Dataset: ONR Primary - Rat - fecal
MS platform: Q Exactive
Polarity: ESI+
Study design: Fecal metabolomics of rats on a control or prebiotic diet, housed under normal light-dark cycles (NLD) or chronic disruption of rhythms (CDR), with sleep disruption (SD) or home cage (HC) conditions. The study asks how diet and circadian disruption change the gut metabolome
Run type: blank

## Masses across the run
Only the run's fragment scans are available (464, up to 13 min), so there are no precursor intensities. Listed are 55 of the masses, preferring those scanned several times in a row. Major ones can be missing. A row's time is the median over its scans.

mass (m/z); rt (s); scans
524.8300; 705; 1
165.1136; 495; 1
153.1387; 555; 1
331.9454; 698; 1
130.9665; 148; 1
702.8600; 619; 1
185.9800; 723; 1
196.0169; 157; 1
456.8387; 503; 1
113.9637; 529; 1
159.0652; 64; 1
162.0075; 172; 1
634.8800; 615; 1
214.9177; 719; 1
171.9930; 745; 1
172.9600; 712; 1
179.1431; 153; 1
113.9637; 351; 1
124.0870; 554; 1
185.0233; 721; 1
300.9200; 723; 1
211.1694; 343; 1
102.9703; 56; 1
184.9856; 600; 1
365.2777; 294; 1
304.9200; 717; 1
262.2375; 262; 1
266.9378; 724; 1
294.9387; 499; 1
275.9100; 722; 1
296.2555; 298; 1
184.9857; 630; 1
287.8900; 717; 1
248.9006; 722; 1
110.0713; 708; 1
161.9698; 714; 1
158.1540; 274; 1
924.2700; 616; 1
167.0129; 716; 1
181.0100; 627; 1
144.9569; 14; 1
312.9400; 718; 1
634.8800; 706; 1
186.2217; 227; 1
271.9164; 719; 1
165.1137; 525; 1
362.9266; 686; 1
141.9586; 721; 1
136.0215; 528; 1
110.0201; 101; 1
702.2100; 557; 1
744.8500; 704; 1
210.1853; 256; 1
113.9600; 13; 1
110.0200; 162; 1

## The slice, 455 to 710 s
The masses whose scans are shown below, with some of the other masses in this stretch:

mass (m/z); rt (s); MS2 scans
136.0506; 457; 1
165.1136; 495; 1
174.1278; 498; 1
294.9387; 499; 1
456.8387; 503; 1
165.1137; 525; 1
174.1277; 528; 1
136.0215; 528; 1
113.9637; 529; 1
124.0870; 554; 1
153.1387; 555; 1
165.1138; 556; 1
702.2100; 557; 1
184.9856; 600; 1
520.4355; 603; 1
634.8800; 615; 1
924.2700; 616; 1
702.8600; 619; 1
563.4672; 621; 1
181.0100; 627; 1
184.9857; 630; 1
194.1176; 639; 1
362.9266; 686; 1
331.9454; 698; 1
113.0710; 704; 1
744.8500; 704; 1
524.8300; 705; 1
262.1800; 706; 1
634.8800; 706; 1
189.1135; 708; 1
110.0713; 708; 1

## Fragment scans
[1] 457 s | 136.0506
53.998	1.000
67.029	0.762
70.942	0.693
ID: Ion C6H6N3O+, likely [M+H]+ of C6H5N3O; structure open.
Peak assignments:
67.029 C3H3N2+ (C3H3NO lost)
53.998 C2NO+ (C4H6N2 lost)
Possible structures for C6H5N3O [M+H]+ (probability):
4-cyano-4-iminobutanoyl cyanide, N#CC(=N)CCC(=O)C#N 28%
2-amino-4-oxo-3H-pyridine-3-carbonitrile, N#CC1C(=O)C=CN=C1N 6%
3H-imidazo[1,2-a]pyrimidin-5-one, O=c1ccnc2n1CC=N2 5%
other 61%

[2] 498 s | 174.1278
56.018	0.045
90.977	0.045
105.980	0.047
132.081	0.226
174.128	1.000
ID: Ion C12H16N+, likely [M+H]+ of C12H15N; structure open.
Peak assignments:
174.128 C12H16N+ (precursor)
132.081 C9H10N+ (C3H6 lost)

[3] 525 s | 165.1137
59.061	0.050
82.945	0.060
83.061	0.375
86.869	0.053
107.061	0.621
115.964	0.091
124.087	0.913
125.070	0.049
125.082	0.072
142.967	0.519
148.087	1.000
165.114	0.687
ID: Ion formula probably C8H13N4+.
Peak assignments:
165.114 C8H13N4+ (precursor)
148.087 C8H10N3+ (NH3 lost)
125.082 C5H9N4+ (C3H4 lost)
124.087 C6H10N3+ (C2H3N lost)
107.061 C6H7N2+ (C2H6N2 lost)
83.061 C4H7N2+ (C4H6N2 lost)
59.061 C2H7N2+

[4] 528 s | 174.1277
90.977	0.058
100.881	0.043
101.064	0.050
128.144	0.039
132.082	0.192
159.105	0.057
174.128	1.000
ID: Ion C12H16N+, likely [M+H]+ of C12H15N; structure open.
Peak assignments:
174.128 C12H16N+ (precursor)
159.105 C11H13N+•
132.082 C9H10N+ (C3H6 lost)
Possible structures for C12H15N [M+H]+ (probability):
2,2,4-Trimethyl-1,2-dihydroquinoline, CC1=CC(C)(C)Nc2ccccc21 34%
other 66%

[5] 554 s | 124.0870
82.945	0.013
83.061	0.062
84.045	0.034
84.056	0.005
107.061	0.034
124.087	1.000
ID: Ion formula C6H10N3+; adduct and structure open. Likely class: Diazines.
Peak assignments:
124.087 C6H10N3+ (precursor)
107.061 C6H7N2+ (NH3 lost)
84.056 C3H6N3+ (C3H4 lost)
83.061 C4H7N2+ (C2H3N lost)

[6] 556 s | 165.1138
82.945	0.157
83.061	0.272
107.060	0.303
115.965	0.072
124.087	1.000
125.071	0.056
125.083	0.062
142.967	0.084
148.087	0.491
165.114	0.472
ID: Ion formula C8H13N4+; adduct and structure open.
Peak assignments:
165.114 C8H13N4+ (precursor)
148.087 C8H10N3+ (NH3 lost)
125.083 C5H9N4+ (C3H4 lost)
124.087 C6H10N3+ (C2H3N lost)
107.060 C6H7N2+ (C2H6N2 lost)
83.061 C4H7N2+ (C4H6N2 lost)

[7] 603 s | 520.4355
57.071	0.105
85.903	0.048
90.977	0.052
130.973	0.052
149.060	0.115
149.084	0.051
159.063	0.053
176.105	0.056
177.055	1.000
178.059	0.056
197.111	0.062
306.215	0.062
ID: Ion C32H58NO4+, likely [M+NH4]+ of C32H54O4; structure open.
Peak assignments:
177.055 C10H9O3+
149.060 C9H9O2+
57.071 C4H9+

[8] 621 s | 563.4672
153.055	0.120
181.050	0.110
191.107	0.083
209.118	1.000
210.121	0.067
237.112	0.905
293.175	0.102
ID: Ion formula C35H63O5+; adduct and structure open.
Peak assignments:
293.175 C17H25O4+
237.112 C13H17O4+
209.118 C12H17O3+
191.107 C12H15O2+
181.050 C9H9O4+
153.055 C8H9O3+

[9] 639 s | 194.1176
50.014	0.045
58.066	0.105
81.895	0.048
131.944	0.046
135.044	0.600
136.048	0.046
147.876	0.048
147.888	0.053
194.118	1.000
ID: Ion C11H16NO2+, likely [M+H]+ of C11H15NO2; structure open.
Peak assignments:
194.118 C11H16NO2+ (precursor)
135.044 C8H7O2+ (C3H9N lost)
58.066 C3H8N+
Possible structures for C11H15NO2 [M+H]+ (probability):
1,3-Benzodioxolylbutanamine, CCC(N)Cc1ccc2c(c1)OCO2 10%
CNC(C)Cc1cccc(C(=O)O)c1 (in silico) 5%
other 85%

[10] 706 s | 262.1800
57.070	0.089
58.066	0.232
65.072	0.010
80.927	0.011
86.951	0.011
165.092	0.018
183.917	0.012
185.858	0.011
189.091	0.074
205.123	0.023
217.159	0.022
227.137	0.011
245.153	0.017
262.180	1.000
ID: Ion formula C16H24NO2+; adduct and structure open.
Peak assignments:
262.180 C16H24NO2+ (precursor)
245.153 C16H21O2+ (NH3 lost)
217.159 C15H21O+ (CH3NO lost)
205.123 C13H17O2+ (C3H7N lost)
189.091 C12H13O2+ (C4H11N lost)
165.092 C10H13O2+ (C6H11N lost)
58.066 C3H8N+
57.070 C4H9+

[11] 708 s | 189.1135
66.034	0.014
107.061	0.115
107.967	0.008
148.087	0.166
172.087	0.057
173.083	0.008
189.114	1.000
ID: Ion formula C10H13N4+; adduct and structure open.
Peak assignments:
189.114 C10H13N4+ (precursor)
173.083 C9H9N4+ (CH4 lost)
172.087 C10H10N3+ (NH3 lost)
148.087 C8H10N3+ (C2H3N lost)
107.061 C6H7N2+ (C4H6N2 lost)
66.034 C4H4N+

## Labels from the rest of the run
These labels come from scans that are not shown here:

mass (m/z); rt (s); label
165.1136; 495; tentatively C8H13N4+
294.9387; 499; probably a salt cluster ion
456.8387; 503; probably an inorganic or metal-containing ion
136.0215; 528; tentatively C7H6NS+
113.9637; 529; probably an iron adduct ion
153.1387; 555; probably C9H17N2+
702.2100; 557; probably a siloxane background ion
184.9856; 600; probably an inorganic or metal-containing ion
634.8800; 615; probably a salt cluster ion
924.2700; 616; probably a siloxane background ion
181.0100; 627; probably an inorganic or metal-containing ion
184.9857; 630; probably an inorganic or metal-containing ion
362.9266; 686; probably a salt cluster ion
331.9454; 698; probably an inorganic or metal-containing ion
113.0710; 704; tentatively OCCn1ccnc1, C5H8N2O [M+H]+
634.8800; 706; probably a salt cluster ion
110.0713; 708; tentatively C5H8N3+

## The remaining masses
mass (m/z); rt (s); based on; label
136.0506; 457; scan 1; probably C6H5N3O [M+H]+
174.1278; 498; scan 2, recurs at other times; probably C12H15N [M+H]+ (perhaps background, or a peak's tail)
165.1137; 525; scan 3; tentatively C8H13N4+
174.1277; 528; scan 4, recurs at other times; probably C12H15N [M+H]+ (perhaps background, or a peak's tail)
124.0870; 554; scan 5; C6H10N3+
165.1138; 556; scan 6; C8H13N4+
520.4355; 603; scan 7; probably C32H54O4 [M+NH4]+
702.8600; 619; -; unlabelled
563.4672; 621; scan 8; C35H63O5+
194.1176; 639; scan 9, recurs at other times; probably C11H15NO2 [M+H]+ (perhaps background, or a peak's tail)
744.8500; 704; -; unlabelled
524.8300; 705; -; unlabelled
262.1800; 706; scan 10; C16H24NO2+
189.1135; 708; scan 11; C10H13N4+